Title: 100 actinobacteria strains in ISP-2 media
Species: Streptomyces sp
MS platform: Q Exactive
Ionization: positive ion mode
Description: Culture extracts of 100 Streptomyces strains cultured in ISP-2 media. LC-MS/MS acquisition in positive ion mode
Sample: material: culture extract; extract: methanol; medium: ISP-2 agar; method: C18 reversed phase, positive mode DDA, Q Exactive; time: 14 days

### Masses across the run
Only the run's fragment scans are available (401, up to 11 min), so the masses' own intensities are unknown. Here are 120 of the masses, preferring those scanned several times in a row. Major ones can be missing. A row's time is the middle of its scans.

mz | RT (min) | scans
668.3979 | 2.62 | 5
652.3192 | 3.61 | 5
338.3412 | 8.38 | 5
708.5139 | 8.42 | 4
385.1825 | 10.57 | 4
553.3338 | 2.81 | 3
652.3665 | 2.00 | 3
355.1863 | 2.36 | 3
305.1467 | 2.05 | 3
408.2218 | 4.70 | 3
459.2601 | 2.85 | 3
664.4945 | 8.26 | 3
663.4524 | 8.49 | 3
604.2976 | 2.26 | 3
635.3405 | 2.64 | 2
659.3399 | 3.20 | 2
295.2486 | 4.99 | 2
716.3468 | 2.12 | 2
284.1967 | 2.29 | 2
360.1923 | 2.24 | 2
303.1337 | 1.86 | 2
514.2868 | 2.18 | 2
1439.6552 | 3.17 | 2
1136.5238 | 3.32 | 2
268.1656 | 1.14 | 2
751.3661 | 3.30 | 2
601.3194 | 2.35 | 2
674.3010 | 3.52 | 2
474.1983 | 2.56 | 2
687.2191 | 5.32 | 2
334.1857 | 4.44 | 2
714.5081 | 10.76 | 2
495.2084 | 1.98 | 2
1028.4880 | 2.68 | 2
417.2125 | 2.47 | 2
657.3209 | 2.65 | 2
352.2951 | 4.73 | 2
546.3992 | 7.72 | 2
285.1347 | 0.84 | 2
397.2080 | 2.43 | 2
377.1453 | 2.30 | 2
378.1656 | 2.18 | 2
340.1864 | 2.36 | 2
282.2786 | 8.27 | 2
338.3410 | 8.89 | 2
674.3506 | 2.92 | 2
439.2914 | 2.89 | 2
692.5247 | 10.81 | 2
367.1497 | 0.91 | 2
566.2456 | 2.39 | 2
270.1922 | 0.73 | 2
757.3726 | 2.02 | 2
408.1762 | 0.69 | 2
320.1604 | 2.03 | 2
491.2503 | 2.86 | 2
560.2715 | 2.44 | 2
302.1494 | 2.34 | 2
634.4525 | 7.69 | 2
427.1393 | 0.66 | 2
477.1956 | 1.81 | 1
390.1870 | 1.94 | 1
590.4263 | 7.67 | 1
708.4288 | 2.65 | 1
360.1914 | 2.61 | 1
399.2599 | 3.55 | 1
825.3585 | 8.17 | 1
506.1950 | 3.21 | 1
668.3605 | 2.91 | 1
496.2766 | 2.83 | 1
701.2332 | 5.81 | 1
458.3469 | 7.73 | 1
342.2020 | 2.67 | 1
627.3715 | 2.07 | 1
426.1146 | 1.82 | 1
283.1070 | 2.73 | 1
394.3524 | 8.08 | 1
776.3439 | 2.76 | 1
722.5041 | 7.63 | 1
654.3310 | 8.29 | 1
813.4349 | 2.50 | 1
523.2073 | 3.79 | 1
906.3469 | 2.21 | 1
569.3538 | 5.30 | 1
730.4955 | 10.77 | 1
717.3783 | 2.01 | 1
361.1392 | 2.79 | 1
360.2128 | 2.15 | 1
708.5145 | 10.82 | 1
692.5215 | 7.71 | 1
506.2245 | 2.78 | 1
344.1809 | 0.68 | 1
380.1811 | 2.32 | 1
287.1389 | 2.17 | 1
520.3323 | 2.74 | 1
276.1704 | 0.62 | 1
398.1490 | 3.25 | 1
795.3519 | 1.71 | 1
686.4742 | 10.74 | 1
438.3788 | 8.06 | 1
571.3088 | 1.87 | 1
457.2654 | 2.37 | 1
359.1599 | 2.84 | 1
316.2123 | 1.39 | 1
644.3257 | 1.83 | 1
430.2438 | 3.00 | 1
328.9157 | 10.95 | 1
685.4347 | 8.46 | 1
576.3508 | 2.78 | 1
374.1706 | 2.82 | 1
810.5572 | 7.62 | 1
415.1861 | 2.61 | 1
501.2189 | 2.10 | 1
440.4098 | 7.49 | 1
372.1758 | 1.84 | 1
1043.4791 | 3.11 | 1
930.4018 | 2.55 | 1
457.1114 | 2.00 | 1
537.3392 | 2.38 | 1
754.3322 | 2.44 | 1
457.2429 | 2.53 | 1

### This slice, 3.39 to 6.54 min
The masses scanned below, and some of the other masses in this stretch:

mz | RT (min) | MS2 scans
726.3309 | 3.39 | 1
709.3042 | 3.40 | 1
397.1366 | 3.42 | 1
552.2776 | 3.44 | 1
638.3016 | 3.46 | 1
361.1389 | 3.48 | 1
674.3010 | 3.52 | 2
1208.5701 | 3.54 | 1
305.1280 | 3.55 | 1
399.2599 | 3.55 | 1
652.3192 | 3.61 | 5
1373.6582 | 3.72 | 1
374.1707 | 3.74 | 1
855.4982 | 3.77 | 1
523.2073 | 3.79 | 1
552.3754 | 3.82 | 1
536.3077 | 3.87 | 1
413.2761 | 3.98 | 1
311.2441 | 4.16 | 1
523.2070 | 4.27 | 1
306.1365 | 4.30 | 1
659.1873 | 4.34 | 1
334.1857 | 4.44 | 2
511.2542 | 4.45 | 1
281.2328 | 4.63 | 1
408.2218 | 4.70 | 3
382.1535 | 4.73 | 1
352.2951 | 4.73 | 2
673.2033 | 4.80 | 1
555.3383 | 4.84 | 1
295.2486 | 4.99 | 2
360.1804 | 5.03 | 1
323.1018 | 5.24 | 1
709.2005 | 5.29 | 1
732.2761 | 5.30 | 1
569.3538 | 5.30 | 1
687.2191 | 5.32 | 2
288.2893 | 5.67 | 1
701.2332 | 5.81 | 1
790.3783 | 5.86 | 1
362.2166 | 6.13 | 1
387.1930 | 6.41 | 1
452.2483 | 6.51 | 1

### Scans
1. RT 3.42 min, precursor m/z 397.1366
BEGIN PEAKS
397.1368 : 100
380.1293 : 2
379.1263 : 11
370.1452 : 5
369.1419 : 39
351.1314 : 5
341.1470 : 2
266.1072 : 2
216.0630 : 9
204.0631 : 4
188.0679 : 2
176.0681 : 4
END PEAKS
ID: Neutral losses: H2O to 379.1263, CO to 369.1419, CH2O2 to 351.1314. Formula candidates: C19H22N2NaO6+ 0.44. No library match.

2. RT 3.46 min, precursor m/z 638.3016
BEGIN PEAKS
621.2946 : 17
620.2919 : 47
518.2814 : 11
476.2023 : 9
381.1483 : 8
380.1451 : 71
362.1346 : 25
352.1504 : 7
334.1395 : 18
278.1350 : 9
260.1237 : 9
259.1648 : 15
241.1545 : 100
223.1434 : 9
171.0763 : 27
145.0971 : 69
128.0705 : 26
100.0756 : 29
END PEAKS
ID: Neutral losses: H2O to 620.2919. By mass alone: 171.0763 C7H11N2O3+, 145.0971 C6H13N2O2+. Formula candidates: C35H42F2N3O6+ 0.90; C33H44N5O6S+ 0.08. If right, neutral C35H41F2N3O6, [M+H]+. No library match.

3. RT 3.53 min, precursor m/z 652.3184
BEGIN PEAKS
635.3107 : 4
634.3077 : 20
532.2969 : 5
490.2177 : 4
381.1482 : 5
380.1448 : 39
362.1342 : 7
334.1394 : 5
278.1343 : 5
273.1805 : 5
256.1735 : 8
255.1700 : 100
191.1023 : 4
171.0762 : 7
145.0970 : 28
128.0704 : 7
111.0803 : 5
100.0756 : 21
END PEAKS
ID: Ion C36H44F2N3O6+; neutral C36H43F2N3O6, RDBE 16; structure open.

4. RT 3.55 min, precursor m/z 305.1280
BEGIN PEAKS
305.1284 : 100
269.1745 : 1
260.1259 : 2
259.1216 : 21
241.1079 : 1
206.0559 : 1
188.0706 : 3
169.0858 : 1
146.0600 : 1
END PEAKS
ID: Neutral losses: CH2O2 to 259.1216. Ion C19H17N2O2+, likely [M+H]+ of C19H16N2O2; structure open.
Ranked candidates for C19H16N2O2 [M+H]+: 8% 2,2-bis(1H-indol-3-yl)propanoic acid, CC(C(=O)O)(c1c[nH]c2ccccc12)c1c[nH]c2ccccc12; 5% 2-(Indol-3-ylmethyl)indol-3-ylacetic acid, O=C(O)Cc1c(Cc2c[nH]c3ccccc23)[nH]c2ccccc12; 87% none of these

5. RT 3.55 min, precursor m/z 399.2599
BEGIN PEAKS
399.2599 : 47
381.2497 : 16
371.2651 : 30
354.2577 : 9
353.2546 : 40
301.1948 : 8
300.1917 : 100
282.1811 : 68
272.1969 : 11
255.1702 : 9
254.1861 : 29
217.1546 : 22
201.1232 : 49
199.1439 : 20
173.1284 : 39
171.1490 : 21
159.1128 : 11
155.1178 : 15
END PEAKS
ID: Ion C19H35N4O5+, likely [M+H]+ of C19H34N4O5; structure open.

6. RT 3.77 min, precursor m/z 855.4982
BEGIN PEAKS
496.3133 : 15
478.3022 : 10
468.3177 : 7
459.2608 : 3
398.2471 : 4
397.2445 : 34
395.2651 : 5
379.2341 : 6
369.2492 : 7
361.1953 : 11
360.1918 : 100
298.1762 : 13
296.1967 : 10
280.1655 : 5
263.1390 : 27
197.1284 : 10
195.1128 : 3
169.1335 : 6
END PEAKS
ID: [M+H]+ of C43H66N8O10; a weak lead is CC(C)C(NC(=O)C(NC(=O)C1CCCN1C(=O)C(N)C(C)O)C(C)C)C(=O)NC(C(=O)N1CCCC1C(=O)N1CCCC1C(=O)NC(Cc1ccccc1)C(=O)O)C(C)C or something close to it. Likely class: Polypeptides.

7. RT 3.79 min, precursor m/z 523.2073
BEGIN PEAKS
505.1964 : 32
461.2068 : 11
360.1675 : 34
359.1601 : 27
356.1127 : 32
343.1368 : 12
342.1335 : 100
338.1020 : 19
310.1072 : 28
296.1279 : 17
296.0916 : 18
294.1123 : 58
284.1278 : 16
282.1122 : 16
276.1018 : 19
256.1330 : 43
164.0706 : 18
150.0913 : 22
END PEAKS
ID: Neutral losses: H2O to 505.1964. Ion formula probably C28H31N2O8+.

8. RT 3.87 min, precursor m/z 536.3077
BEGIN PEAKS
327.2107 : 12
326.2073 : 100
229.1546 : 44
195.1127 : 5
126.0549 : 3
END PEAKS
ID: Ion C26H42N5O7+, likely [M+H]+ of C26H41N5O7; structure open. Likely class: Polypeptides.
Ranked candidates for C26H41N5O7 [M+H]+: 10% CCC(C)C(NC(=O)C1CCCN1C(=O)C1CCCN1C(=O)C(NC(=O)C1CCC(=O)N1)C(C)C)C(=O)O (in silico); 6% CC(C)CC(NC(=O)C1CCCN1C(=O)C1CCCN1C(=O)C(NC(=O)C1CCC(=O)N1)C(C)C)C(=O)O (in silico); 84% none of these

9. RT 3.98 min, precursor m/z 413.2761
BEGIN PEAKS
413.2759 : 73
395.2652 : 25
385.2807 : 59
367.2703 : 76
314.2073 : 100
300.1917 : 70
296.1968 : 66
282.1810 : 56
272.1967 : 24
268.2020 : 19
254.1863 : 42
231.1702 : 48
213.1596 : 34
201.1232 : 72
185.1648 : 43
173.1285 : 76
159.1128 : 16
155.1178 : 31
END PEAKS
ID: Ion C20H37N4O5+, likely [M+H]+ of C20H36N4O5; structure open. Likely class: Carboxylic acids and derivatives.

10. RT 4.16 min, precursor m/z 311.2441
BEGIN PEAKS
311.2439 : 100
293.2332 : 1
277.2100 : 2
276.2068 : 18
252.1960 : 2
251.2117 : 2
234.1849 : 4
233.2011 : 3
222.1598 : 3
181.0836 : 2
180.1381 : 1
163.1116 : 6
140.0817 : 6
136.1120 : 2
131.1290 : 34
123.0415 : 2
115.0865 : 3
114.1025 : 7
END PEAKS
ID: Ion C16H31N4O2+, likely [M+H]+ of C16H30N4O2; structure open.

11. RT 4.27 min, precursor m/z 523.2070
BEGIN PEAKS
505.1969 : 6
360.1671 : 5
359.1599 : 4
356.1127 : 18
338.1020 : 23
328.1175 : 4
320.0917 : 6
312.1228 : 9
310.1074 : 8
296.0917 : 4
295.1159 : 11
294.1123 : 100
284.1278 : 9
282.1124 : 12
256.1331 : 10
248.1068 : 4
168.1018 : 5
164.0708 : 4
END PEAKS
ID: Ion C28H31N2O8+, likely [M+H]+ of C28H30N2O8; structure open.
Ranked candidates for C28H30N2O8 [M+H]+: 14% COc1ccccc1C1CC(=O)C2=C(C1)NC(C)=C(C(=O)OC(C)C)C2c1cc(OC)c(O)c([N+](=O)[O-])c1; 5% CCCOC(=O)C1C(C)=NC2=C(C(=O)CC(c3ccccc3OC)C2)C1c1cc(OC)c(O)c([N+](=O)[O-])c1; 4% CCCOC(=O)C1=C(C)NC2=C(C(=O)CC(c3ccccc3OC)C2)C1c1cc(OC)c(O)c([N+](=O)[O-])c1; 77% none of these

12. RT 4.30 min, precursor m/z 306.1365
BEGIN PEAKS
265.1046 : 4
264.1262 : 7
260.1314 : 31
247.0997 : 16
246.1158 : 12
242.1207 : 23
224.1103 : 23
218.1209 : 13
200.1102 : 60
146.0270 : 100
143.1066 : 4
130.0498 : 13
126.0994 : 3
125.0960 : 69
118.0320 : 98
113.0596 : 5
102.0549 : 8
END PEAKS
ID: Ion C13H24NO5S+, likely [M+H]+ of C13H23NO5S; structure open. Likely class: Carboxylic acids and derivatives.

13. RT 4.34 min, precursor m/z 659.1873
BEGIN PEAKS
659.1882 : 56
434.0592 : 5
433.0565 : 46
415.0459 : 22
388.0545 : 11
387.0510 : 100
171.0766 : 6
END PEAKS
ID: Formula candidates: C34H31N2O12+ 0.09. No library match.

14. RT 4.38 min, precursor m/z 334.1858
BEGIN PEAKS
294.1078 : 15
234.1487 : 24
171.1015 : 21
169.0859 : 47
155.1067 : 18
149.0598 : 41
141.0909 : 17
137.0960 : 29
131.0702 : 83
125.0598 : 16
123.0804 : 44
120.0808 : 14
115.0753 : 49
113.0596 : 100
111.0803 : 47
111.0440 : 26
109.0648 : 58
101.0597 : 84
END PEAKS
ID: Ion formula probably C15H28NO7+.

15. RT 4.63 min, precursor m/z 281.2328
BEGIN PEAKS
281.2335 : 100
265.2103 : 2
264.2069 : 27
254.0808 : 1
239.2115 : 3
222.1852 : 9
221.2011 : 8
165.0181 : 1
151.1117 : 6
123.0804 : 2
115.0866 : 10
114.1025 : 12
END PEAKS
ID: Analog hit: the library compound | CCCCCCCCCC(=O)NCCCCN=C(N)N | [M+H]+ | delta -4.0313 | -H4. That gives C15H28N4O ([M+H]+). Likely change: four fewer hydrogens (two more double bonds or rings). The scaffold is a hypothesis.

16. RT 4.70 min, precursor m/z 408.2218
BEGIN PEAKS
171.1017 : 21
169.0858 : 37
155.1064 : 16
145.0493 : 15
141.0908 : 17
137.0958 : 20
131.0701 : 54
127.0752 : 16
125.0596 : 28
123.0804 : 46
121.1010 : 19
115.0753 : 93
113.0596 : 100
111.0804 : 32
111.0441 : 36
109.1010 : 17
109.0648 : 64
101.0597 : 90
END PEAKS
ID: Ion C18H34NO9+, likely [M+NH4]+ of C18H30O9; structure open.

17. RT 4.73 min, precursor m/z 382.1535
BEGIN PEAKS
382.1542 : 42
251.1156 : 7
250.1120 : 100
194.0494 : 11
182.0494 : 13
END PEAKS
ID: Neutral losses: C5H8O4 to 250.1120. [M+H]+ of C16H23N5O4S, probably CSc1nc(NCC=C(C)C)c2ncn(C3OC(CO)C(O)C3O)c2n1. Likely class: Purine nucleosides.
Ranked candidates for C16H23N5O4S [M+H]+: 74% CSc1nc(NCC=C(C)C)c2ncn(C3OC(CO)C(O)C3O)c2n1; 26% none of these

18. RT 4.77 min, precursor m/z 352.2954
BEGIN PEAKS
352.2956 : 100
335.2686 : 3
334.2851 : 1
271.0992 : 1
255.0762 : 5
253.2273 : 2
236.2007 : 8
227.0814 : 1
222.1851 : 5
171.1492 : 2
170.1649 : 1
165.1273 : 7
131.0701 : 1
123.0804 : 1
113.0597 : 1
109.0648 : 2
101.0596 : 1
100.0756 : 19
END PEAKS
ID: Ion C20H38N3O2+, likely [M+H]+ of C20H37N3O2; structure open.

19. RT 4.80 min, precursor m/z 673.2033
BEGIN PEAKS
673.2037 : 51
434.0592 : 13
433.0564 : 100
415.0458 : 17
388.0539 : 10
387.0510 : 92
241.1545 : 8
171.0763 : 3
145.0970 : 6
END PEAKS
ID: By mass alone: 145.0970 C6H13N2O2+. Formula candidates: C35H33N2O12+ 0.29. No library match.

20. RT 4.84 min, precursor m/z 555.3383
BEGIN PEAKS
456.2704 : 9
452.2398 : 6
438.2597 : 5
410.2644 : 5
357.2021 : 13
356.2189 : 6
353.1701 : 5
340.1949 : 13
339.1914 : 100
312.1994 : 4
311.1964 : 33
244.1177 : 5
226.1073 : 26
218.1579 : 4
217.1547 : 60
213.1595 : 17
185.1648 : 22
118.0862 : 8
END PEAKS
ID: By mass alone: 118.0862 C5H12NO2+. Formula candidates: C27H47N4O8+ 0.34. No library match.

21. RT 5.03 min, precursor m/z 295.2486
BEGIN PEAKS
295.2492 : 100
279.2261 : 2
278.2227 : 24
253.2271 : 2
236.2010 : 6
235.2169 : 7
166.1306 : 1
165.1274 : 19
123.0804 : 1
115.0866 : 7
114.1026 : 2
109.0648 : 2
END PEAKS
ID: Ion C16H31N4O+, likely [M+H]+ of C16H30N4O; structure open.

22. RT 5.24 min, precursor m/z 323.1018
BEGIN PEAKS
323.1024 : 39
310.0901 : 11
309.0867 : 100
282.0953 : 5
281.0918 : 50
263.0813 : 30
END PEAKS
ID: Neutral losses: C2H2O to 281.0918, C2H4O2 to 263.0813. [M+H]+ of C18H14N2O4; best candidate, uncertain: COC(=O)c1cc2c([nH]c3ccccc32)c(-c2ccc(CO)o2)n1.
Ranked candidates for C18H14N2O4 [M+H]+: 63% COC(=O)c1cc2c([nH]c3ccccc32)c(-c2ccc(CO)o2)n1; 37% none of these

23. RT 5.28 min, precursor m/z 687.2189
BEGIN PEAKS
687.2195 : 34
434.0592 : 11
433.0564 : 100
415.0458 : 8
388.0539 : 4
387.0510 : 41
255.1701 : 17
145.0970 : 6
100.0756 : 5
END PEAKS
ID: By mass alone: 145.0970 C6H13N2O2+. Formula candidates: C36H35N2O12+ 0.13; C24H39N4O19+ 0.09. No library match.

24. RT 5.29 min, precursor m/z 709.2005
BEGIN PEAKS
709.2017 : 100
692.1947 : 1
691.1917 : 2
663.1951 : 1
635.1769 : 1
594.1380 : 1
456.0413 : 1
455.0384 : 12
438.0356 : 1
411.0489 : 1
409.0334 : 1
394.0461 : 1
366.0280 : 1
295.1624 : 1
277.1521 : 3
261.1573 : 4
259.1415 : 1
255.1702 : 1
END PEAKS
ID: Neutral losses: H2O to 691.1917. Formula candidates: C36H34N2NaO12+ 0.40; C38H33N2O12+ 0.10. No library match.

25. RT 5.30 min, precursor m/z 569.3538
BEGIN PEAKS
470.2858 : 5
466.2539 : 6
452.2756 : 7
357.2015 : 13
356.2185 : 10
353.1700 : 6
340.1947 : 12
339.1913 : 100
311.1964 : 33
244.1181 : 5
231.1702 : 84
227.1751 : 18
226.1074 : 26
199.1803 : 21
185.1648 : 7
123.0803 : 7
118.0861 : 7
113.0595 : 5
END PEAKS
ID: Ion formula probably C28H49N4O8+.

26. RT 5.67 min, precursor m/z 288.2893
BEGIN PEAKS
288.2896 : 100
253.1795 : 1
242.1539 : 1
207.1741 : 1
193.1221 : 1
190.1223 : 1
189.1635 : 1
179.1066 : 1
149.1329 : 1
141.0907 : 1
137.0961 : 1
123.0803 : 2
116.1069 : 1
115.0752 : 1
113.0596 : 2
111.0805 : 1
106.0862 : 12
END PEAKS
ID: Ion formula C17H38NO2+; adduct and structure open.

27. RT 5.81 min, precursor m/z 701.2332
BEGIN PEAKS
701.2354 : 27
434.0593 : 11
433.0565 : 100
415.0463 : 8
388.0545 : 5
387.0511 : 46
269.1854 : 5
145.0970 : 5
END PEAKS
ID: By mass alone: 145.0970 C6H13N2O2+. Formula candidates: C37H37N2O12+ 0.08. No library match.

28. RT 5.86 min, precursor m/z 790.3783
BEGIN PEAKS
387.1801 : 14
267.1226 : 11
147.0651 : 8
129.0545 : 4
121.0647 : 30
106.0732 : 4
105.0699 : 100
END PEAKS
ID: Ion formula probably C44H56NO12+. Another ion of the same compound would help confirm this.

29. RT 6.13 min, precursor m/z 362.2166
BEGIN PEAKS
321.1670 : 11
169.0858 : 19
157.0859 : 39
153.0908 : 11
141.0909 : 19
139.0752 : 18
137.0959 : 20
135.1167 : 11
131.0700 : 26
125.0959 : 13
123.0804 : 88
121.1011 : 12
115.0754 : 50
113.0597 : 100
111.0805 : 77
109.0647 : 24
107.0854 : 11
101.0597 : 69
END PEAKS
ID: Ion C17H32NO7+, likely [M+NH4]+ of C17H28O7; structure open.

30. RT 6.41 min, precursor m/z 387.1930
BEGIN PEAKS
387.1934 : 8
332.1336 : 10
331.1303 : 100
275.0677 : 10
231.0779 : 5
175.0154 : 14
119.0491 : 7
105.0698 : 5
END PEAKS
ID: Neutral losses: C4H8 to 331.1303. Formula candidates: C19H32O6P+ 0.51. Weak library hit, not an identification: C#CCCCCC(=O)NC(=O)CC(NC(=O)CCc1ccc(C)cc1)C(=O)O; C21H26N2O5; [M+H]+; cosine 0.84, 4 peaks.

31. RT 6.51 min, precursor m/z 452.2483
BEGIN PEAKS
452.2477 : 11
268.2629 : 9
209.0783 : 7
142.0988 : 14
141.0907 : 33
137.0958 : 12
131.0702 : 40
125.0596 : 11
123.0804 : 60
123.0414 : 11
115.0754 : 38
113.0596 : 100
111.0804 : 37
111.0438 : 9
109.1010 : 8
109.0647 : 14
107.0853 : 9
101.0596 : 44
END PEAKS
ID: Ion formula probably C20H38NO10+.

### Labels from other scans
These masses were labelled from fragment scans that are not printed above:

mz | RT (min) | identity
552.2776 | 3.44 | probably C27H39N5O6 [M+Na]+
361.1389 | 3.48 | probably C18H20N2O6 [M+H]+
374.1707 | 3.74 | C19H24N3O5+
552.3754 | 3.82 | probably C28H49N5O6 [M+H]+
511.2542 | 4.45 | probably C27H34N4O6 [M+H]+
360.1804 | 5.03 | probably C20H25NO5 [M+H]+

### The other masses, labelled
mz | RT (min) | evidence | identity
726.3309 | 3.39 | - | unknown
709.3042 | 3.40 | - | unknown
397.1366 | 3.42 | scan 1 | unknown
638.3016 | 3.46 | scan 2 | unknown
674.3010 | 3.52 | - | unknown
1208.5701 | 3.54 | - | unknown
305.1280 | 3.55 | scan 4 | probably C19H16N2O2 [M+H]+
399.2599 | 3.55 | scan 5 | probably C19H34N4O5 [M+H]+
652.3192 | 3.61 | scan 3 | C36H44F2N3O6+
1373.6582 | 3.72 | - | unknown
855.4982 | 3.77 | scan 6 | tentatively CC(C)C(NC(=O)C(NC(=O)C1CCCN1C(=O)C(N)C(C)O)C(C)C)C(=O)NC(C(=O)N1CCCC1C(=O)N1CCCC1C(=O)NC(Cc1ccccc1)C(=O)O)C(C)C or an isomer, C43H66N8O10 [M+H]+
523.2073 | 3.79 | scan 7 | tentatively C28H31N2O8+
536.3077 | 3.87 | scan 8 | probably C26H41N5O7 [M+H]+
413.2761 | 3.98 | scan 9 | probably C20H36N4O5 [M+H]+
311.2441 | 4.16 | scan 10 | probably C16H30N4O2 [M+H]+
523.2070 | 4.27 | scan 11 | probably C28H30N2O8 [M+H]+
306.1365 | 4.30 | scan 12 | probably C13H23NO5S [M+H]+
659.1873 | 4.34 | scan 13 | unknown
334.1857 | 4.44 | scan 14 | tentatively C15H28NO7+
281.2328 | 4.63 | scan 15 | probably C15H28N4O [M+H]+
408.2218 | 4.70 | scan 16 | probably C18H30O9 [M+NH4]+
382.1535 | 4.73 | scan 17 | likely CSc1nc(NCC=C(C)C)c2ncn(C3OC(CO)C(O)C3O)c2n1, C16H23N5O4S [M+H]+
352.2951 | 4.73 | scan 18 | probably C20H37N3O2 [M+H]+
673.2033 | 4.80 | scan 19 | unknown
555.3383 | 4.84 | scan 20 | unknown
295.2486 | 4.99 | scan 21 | probably C16H30N4O [M+H]+
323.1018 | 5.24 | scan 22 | tentatively COC(=O)c1cc2c([nH]c3ccccc32)c(-c2ccc(CO)o2)n1, C18H14N2O4 [M+H]+
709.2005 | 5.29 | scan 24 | unknown
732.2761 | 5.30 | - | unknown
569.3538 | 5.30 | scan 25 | tentatively C28H49N4O8+
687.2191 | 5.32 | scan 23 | unknown
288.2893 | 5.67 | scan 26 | C17H38NO2+
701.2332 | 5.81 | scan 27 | unknown
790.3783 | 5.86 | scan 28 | tentatively C44H56NO12+
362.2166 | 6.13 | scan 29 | probably C17H28O7 [M+NH4]+
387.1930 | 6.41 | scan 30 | unknown
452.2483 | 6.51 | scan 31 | tentatively C20H38NO10+